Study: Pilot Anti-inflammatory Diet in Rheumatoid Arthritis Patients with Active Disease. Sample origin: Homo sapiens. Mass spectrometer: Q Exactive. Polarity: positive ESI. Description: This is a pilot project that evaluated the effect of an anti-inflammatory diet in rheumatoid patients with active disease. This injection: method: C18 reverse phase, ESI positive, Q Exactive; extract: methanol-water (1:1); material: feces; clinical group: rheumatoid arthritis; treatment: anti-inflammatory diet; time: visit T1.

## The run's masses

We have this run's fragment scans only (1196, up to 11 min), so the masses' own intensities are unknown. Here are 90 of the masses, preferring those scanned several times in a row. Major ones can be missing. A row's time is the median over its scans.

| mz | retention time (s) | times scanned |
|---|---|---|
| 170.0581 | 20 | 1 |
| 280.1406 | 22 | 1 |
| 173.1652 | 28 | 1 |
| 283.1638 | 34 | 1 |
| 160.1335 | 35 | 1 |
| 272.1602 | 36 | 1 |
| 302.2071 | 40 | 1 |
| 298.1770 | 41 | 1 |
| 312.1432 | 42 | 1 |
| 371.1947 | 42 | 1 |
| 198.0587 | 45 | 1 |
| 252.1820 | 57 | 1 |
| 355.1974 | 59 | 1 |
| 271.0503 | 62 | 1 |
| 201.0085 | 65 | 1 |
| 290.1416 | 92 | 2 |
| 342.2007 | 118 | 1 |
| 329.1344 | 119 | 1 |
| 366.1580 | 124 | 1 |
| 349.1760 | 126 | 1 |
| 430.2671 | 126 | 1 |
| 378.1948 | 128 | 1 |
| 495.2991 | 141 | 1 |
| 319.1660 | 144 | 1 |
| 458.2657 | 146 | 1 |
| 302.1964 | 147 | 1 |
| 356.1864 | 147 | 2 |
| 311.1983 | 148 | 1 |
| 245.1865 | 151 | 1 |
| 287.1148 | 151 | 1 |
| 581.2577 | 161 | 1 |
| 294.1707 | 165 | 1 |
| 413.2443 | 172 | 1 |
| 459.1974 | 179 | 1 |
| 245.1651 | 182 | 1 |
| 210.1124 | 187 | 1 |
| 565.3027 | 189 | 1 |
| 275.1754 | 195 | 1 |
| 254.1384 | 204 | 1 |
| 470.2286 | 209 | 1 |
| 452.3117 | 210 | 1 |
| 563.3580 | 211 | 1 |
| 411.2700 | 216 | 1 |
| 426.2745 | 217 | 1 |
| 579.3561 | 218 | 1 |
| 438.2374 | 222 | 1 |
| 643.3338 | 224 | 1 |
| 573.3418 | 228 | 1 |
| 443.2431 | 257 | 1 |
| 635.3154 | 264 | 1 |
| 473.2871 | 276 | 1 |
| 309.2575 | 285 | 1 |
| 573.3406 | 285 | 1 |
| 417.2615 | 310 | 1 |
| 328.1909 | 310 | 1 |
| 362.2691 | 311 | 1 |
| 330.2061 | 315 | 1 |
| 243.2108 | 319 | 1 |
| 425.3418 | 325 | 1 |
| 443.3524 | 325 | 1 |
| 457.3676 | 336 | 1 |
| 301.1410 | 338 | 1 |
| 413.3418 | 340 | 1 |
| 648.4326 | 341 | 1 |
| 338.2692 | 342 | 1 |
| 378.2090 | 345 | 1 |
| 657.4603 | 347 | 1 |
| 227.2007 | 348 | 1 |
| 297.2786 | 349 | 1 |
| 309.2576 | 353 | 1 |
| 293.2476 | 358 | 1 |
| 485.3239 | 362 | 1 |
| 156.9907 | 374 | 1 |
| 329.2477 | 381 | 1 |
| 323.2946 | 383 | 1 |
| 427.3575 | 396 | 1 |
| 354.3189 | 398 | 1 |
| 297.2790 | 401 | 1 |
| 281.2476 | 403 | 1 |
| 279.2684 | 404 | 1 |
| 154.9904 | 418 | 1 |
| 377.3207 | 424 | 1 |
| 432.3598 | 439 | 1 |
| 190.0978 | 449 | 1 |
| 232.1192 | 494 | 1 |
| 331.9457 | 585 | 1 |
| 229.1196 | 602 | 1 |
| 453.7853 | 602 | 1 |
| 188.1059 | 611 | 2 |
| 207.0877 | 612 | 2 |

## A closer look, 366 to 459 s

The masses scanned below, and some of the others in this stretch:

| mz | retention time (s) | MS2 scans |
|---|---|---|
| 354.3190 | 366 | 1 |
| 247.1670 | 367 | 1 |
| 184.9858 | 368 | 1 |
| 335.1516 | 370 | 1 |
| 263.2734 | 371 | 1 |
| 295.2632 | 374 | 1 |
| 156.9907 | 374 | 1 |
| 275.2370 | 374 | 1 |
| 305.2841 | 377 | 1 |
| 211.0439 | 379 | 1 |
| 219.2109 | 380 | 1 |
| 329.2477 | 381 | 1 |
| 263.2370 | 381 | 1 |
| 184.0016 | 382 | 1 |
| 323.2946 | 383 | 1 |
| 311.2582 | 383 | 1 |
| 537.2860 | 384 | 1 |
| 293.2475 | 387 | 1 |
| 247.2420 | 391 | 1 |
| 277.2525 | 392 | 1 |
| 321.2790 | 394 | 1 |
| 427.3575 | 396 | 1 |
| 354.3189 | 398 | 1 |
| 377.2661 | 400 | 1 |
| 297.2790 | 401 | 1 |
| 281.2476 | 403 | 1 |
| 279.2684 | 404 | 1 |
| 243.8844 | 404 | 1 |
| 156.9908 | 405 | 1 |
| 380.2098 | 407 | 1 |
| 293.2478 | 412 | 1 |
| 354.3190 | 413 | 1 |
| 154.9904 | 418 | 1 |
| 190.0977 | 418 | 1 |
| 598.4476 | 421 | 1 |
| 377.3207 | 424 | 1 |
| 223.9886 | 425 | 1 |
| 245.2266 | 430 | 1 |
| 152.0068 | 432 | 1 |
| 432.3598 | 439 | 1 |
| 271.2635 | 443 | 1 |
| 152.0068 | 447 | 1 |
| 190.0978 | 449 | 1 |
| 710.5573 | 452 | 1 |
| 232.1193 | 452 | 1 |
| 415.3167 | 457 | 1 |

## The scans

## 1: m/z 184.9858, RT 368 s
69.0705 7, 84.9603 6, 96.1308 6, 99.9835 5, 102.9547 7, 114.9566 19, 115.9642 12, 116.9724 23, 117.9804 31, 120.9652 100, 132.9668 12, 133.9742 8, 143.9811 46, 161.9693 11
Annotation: Likely inorganic or metal-containing ion. This scan alone may not settle the call.

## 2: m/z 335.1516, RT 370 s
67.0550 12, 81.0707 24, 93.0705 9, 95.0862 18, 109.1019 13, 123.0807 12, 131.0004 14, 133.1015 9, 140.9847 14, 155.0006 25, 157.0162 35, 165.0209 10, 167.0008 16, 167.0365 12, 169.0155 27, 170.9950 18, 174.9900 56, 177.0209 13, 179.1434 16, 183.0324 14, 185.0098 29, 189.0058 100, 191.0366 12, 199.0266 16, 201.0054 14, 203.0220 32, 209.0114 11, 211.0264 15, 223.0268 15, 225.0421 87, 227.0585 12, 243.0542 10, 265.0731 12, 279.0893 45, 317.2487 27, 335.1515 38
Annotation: Likely nickel adduct ion: NiC16H27N3O+.

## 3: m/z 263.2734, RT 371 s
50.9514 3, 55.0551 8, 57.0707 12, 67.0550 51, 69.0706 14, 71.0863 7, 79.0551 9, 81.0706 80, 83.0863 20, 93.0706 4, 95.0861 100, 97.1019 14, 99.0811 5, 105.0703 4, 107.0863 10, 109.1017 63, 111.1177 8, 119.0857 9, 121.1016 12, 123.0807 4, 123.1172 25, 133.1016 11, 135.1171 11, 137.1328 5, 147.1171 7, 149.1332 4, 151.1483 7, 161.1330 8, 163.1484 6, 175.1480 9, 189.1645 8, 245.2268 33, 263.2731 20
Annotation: Ion formula C19H35+; adduct and structure open.
Peak assignments:
  55.0551 C4H7+
  57.0707 C4H9+
  67.0550 C5H7+
  69.0706 C5H9+
  71.0863 C5H11+
  79.0551 C6H7+
  81.0706 C6H9+
  83.0863 C6H11+
  93.0706 C7H9+
  95.0861 C7H11+
  97.1019 C7H13+
  107.0863 C8H11+
  109.1017 C8H13+
  111.1177 C8H15+
  121.1016 C9H13+
  123.1172 C9H15+
  135.1171 C10H15+
  137.1328 C10H17+
  151.1483 C11H19+
  163.1484 C12H19+
  263.2731 C19H35+ (precursor)

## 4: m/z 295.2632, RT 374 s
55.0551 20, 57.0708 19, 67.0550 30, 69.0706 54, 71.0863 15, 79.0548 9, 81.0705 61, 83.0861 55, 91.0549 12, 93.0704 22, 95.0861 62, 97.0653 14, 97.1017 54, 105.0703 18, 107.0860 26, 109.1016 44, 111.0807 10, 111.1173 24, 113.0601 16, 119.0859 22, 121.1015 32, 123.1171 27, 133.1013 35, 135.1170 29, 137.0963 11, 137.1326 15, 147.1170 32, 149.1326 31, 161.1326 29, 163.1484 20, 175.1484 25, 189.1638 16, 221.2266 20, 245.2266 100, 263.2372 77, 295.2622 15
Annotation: A weak lead: FA 18:1;O methyl ester, C19H36O3, [M+H-H2O]+.
Peak assignments:
  55.0551 C4H7+
  57.0708 C4H9+
  67.0550 C5H7+
  69.0706 C5H9+
  71.0863 C5H11+
  79.0548 C6H7+
  81.0705 C6H9+
  83.0861 C6H11+
  91.0549 C7H7+
  93.0704 C7H9+
  95.0861 C7H11+
  97.0653 C6H9O+
  97.1017 C7H13+
  105.0703 C8H9+
  107.0860 C8H11+
  109.1016 C8H13+
  111.0807 C7H11O+
  111.1173 C8H15+
  113.0601 C6H9O2+
  119.0859 C9H11+
  121.1015 C9H13+
  123.1171 C9H15+
  133.1013 C10H13+
  135.1170 C10H15+
  137.0963 C9H13O+
  137.1326 C10H17+
  147.1170 C11H15+
  149.1326 C11H17+
  161.1326 C12H17+
  163.1484 C12H19+
  221.2266 C16H29+
  245.2266 C18H29+
  263.2372 C18H31O+
  295.2622 C19H35O2+ (precursor)

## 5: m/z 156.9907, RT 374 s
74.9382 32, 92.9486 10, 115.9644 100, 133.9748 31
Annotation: Likely inorganic or metal-containing ion.

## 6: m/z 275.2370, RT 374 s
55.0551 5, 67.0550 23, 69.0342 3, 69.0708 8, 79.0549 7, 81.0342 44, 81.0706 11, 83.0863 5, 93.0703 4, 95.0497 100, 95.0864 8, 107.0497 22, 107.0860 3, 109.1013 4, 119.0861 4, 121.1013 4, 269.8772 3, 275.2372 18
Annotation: Ion formula C19H31O+; adduct and structure open.
Peak assignments:
  55.0551 C4H7+
  67.0550 C5H7+
  69.0708 C5H9+
  79.0549 C6H7+
  81.0342 C5H5O+
  81.0706 C6H9+
  83.0863 C6H11+
  95.0497 C6H7O+
  95.0864 C7H11+
  107.0497 C7H7O+
  109.1013 C8H13+
  121.1013 C9H13+
  275.2372 C19H31O+ (precursor)

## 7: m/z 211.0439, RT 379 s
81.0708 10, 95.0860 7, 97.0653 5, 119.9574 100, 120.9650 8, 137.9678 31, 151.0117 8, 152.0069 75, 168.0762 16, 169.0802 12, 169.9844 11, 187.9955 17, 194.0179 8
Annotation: Small ions: 97.0653 C6H9O+, 81.0708 C6H9+. Ranked ion formulas (unconfirmed): C6H16BrN2O+, score 0.11. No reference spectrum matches.

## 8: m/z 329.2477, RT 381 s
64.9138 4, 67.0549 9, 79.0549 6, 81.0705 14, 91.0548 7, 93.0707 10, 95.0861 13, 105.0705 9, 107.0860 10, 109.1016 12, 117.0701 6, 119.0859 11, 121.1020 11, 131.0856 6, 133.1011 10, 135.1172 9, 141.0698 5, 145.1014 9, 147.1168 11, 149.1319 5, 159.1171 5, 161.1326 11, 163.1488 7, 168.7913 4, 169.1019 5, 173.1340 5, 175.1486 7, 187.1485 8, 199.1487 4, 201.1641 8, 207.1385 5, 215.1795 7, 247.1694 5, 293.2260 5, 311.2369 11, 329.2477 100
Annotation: Ion formula C22H33O2+; adduct and structure open.
Peak assignments:
  67.0549 C5H7+
  79.0549 C6H7+
  81.0705 C6H9+
  91.0548 C7H7+
  93.0707 C7H9+
  95.0861 C7H11+
  105.0705 C8H9+
  107.0860 C8H11+
  109.1016 C8H13+
  117.0701 C9H9+
  119.0859 C9H11+
  121.1020 C9H13+
  131.0856 C10H11+
  133.1011 C10H13+
  135.1172 C10H15+
  141.0698 C11H9+
  145.1014 C11H13+
  147.1168 C11H15+
  159.1171 C12H15+
  161.1326 C12H17+
  163.1488 C12H19+
  169.1019 C13H13+
  173.1340 C13H17+
  175.1486 C13H19+
  187.1485 C14H19+
  199.1487 C15H19+
  201.1641 C15H21+
  207.1385 C13H19O2+
  215.1795 C16H23+
  247.1694 C16H23O2+
  311.2369 C22H31O+
  329.2477 C22H33O2+ (precursor)

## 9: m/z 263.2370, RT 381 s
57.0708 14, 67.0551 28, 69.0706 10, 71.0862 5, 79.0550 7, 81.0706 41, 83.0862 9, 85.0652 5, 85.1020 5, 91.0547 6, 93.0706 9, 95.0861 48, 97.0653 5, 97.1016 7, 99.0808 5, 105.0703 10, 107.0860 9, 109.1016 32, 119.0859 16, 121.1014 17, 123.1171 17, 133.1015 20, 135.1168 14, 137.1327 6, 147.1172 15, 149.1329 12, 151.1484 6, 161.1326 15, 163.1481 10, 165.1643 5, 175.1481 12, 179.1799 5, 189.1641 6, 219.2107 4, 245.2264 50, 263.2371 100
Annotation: Ion formula C18H31O+; adduct and structure open. Class: Fatty Acyls.
Peak assignments:
  57.0708 C4H9+
  67.0551 C5H7+
  69.0706 C5H9+
  71.0862 C5H11+
  79.0550 C6H7+
  81.0706 C6H9+
  83.0862 C6H11+
  85.0652 C5H9O+
  85.1020 C6H13+
  91.0547 C7H7+
  93.0706 C7H9+
  95.0861 C7H11+
  97.0653 C6H9O+
  97.1016 C7H13+
  99.0808 C6H11O+
  105.0703 C8H9+
  107.0860 C8H11+
  109.1016 C8H13+
  119.0859 C9H11+
  121.1014 C9H13+
  123.1171 C9H15+
  133.1015 C10H13+
  135.1168 C10H15+
  137.1327 C10H17+
  147.1172 C11H15+
  149.1329 C11H17+
  151.1484 C11H19+
  161.1326 C12H17+
  163.1481 C12H19+
  165.1643 C12H21+
  175.1481 C13H19+
  179.1799 C13H23+
  189.1641 C14H21+
  219.2107 C16H27+
  245.2264 C18H29+
  263.2371 C18H31O+ (precursor)

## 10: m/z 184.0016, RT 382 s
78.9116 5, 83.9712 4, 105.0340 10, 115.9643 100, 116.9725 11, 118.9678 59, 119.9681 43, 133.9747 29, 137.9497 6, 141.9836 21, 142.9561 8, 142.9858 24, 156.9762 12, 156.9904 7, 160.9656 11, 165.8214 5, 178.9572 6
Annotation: Likely inorganic or metal-containing ion.

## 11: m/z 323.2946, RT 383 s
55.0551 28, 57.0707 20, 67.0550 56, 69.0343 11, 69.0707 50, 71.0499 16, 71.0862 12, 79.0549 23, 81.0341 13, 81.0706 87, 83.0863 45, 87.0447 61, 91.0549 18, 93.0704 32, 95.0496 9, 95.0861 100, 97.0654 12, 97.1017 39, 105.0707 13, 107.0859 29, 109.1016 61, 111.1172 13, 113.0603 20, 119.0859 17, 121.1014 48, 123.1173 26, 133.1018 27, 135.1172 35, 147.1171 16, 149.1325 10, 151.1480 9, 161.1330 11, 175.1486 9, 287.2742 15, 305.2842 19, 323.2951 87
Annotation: Ion formula C21H39O2+; adduct and structure open. Class: Fatty Acyls.
Peak assignments:
  55.0551 C4H7+
  57.0707 C4H9+
  67.0550 C5H7+
  69.0343 C4H5O+
  69.0707 C5H9+
  71.0499 C4H7O+
  71.0862 C5H11+
  79.0549 C6H7+
  81.0341 C5H5O+
  81.0706 C6H9+
  83.0863 C6H11+
  87.0447 C4H7O2+
  91.0549 C7H7+
  93.0704 C7H9+
  95.0496 C6H7O+
  95.0861 C7H11+
  97.0654 C6H9O+
  97.1017 C7H13+
  105.0707 C8H9+
  107.0859 C8H11+
  109.1016 C8H13+
  111.1172 C8H15+
  113.0603 C6H9O2+
  119.0859 C9H11+
  121.1014 C9H13+
  123.1173 C9H15+
  133.1018 C10H13+
  135.1172 C10H15+
  147.1171 C11H15+
  149.1325 C11H17+
  151.1480 C11H19+
  161.1330 C12H17+
  175.1486 C13H19+
  287.2742 C21H35+
  305.2842 C21H37O+
  323.2951 C21H39O2+ (precursor)

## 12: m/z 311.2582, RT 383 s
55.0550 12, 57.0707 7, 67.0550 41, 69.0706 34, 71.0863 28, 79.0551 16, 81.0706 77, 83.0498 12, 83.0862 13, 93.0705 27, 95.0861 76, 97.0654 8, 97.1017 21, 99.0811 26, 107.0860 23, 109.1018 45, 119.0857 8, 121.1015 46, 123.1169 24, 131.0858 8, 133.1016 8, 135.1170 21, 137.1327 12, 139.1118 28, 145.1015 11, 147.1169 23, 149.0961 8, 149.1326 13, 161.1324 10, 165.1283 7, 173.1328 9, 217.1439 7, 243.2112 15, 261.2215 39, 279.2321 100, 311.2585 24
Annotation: Ion formula C19H35O3+; adduct and structure open.
Peak assignments:
  55.0550 C4H7+
  57.0707 C4H9+
  67.0550 C5H7+
  69.0706 C5H9+
  71.0863 C5H11+
  79.0551 C6H7+
  81.0706 C6H9+
  83.0498 C5H7O+
  83.0862 C6H11+
  93.0705 C7H9+
  95.0861 C7H11+
  97.0654 C6H9O+
  97.1017 C7H13+
  99.0811 C6H11O+
  107.0860 C8H11+
  109.1018 C8H13+
  119.0857 C9H11+
  121.1015 C9H13+
  123.1169 C9H15+
  131.0858 C10H11+
  133.1016 C10H13+
  135.1170 C10H15+
  137.1327 C10H17+
  139.1118 C9H15O+
  145.1015 C11H13+
  147.1169 C11H15+
  149.0961 C10H13O+
  149.1326 C11H17+
  161.1324 C12H17+
  165.1283 C11H17O+
  243.2112 C18H27+
  261.2215 C18H29O+
  279.2321 C18H31O2+
  311.2585 C19H35O3+ (precursor)

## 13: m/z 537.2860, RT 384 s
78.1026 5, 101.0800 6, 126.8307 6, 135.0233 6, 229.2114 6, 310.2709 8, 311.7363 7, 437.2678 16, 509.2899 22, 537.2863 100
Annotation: Tentative composition C33H37N4O3+. This scan alone may not settle the call.

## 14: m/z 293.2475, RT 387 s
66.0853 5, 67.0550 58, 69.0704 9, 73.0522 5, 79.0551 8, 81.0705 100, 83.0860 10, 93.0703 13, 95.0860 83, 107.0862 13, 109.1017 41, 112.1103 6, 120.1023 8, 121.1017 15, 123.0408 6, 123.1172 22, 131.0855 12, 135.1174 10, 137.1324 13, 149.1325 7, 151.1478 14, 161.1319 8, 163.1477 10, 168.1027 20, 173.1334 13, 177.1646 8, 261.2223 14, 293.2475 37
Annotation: Probably FA 18:3 methyl ester, C19H32O2, as [M+H]+.
Peak assignments:
  67.0550 C5H7+
  69.0704 C5H9+
  79.0551 C6H7+
  81.0705 C6H9+
  83.0860 C6H11+
  93.0703 C7H9+
  95.0860 C7H11+
  107.0862 C8H11+
  109.1017 C8H13+
  121.1017 C9H13+
  123.1172 C9H15+
  131.0855 C10H11+
  135.1174 C10H15+
  137.1324 C10H17+
  149.1325 C11H17+
  151.1478 C11H19+
  163.1477 C12H19+
  177.1646 C13H21+
  261.2223 C18H29O+
  293.2475 C19H33O2+ (precursor)

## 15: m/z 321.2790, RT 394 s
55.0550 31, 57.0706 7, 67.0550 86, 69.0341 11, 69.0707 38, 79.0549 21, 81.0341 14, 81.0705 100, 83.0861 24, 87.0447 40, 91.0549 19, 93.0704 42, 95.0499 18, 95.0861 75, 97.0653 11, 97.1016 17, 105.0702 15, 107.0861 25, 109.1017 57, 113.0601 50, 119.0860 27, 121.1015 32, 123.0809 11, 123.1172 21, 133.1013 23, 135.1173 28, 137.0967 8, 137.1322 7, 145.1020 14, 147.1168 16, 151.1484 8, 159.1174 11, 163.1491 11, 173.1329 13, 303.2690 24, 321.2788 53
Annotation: A weak lead: FA 20:2;O methyl ester, C21H38O3, [M+H-H2O]+.
Peak assignments:
  55.0550 C4H7+
  57.0706 C4H9+
  67.0550 C5H7+
  69.0341 C4H5O+
  69.0707 C5H9+
  79.0549 C6H7+
  81.0341 C5H5O+
  81.0705 C6H9+
  83.0861 C6H11+
  87.0447 C4H7O2+
  91.0549 C7H7+
  93.0704 C7H9+
  95.0499 C6H7O+
  95.0861 C7H11+
  97.0653 C6H9O+
  97.1016 C7H13+
  105.0702 C8H9+
  107.0861 C8H11+
  109.1017 C8H13+
  113.0601 C6H9O2+
  119.0860 C9H11+
  121.1015 C9H13+
  123.0809 C8H11O+
  123.1172 C9H15+
  133.1013 C10H13+
  135.1173 C10H15+
  137.0967 C9H13O+
  137.1322 C10H17+
  145.1020 C11H13+
  147.1168 C11H15+
  151.1484 C11H19+
  159.1174 C12H15+
  163.1491 C12H19+
  173.1329 C13H17+
  303.2690 C21H35O+
  321.2788 C21H37O2+ (precursor)

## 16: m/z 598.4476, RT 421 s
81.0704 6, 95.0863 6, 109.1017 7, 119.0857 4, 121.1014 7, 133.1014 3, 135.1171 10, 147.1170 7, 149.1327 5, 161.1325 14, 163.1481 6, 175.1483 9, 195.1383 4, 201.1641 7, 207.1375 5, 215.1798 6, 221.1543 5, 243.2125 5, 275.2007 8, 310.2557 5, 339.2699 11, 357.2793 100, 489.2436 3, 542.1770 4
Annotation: C37H60NO5+; most likely C37H56O5 as [M+NH4]+. No structure assigned.
Peak assignments:
  81.0704 C6H9+
  95.0863 C7H11+
  109.1017 C8H13+
  119.0857 C9H11+
  121.1014 C9H13+
  135.1171 C10H15+
  147.1170 C11H15+
  149.1327 C11H17+
  161.1325 C12H17+
  163.1481 C12H19+
  175.1483 C13H19+
  201.1641 C15H21+
  215.1798 C16H23+
  221.1543 C14H21O2+
  275.2007 C18H27O2+
  339.2699 C24H35O+
  357.2793 C24H37O2+

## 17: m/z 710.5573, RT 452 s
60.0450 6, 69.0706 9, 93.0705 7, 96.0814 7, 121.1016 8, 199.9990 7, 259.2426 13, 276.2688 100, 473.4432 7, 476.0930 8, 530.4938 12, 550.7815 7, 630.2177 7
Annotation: A weak lead: HexCer 35:3;O2, C41H75NO8, [M+H]+.
Peak assignments:
  60.0450 C2H6NO+
  69.0706 C5H9+
  93.0705 C7H9+
  96.0814 C6H10N+
  121.1016 C9H13+
  259.2426 C19H31+
  276.2688 C19H34N+
  530.4938 C35H64NO2+

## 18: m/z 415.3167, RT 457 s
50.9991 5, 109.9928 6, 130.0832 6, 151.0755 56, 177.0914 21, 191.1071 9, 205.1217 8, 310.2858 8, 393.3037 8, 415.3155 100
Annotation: Ranked ion formulas (unconfirmed): C22H43N2O5+, score 0.24. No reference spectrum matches.

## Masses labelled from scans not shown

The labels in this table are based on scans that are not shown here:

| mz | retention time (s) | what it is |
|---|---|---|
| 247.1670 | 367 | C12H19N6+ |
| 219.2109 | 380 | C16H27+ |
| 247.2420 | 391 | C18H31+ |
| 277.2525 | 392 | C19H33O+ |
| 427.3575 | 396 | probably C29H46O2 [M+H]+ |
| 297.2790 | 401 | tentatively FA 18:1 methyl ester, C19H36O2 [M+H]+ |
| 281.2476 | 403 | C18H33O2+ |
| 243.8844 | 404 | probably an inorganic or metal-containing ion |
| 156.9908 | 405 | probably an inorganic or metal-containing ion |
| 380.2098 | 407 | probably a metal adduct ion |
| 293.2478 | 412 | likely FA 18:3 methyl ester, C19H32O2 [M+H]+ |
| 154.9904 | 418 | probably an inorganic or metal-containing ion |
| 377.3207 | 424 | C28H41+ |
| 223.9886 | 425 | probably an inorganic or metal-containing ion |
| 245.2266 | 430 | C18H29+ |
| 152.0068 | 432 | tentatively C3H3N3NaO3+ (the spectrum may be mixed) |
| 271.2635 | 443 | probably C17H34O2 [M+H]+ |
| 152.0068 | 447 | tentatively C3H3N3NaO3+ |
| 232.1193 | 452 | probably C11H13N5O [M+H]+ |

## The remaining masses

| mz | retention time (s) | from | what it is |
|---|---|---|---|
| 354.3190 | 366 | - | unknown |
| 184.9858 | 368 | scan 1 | probably an inorganic or metal-containing ion |
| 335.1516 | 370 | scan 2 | probably a nickel adduct ion |
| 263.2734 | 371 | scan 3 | C19H35+ |
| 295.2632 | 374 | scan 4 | tentatively FA 18:1;O methyl ester, C19H36O3 [M+H-H2O]+ |
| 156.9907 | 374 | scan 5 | probably an inorganic or metal-containing ion |
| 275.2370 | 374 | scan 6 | C19H31O+ |
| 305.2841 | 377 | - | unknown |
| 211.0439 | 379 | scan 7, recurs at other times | unknown (perhaps background, or a peak's tail) |
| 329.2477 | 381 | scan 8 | C22H33O2+ |
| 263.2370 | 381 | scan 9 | C18H31O+ |
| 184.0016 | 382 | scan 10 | probably an inorganic or metal-containing ion |
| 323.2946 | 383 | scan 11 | C21H39O2+ |
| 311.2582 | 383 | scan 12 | C19H35O3+ |
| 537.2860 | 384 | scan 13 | tentatively C33H37N4O3+ |
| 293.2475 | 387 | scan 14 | likely FA 18:3 methyl ester, C19H32O2 [M+H]+ |
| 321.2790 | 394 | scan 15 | tentatively FA 20:2;O methyl ester, C21H38O3 [M+H-H2O]+ |
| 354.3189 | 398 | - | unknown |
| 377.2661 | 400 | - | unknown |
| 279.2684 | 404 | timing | probably [M+H-H2O]+ of the molecule that gives 297.2790 (tentatively FA 18:1 methyl ester) |
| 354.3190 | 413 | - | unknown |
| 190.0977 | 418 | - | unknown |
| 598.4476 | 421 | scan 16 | probably C37H56O5 [M+NH4]+ |
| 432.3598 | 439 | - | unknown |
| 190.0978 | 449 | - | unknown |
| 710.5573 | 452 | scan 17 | tentatively HexCer 35:3;O2, C41H75NO8 [M+H]+ |
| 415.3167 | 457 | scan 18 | unknown |

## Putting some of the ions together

- At 401 s, 2 masses probably come from one molecule, tentatively FA 18:1 methyl ester (C19H36O2): 297.2790 [M+H]+ and 279.2684 [M+H-H2O]+.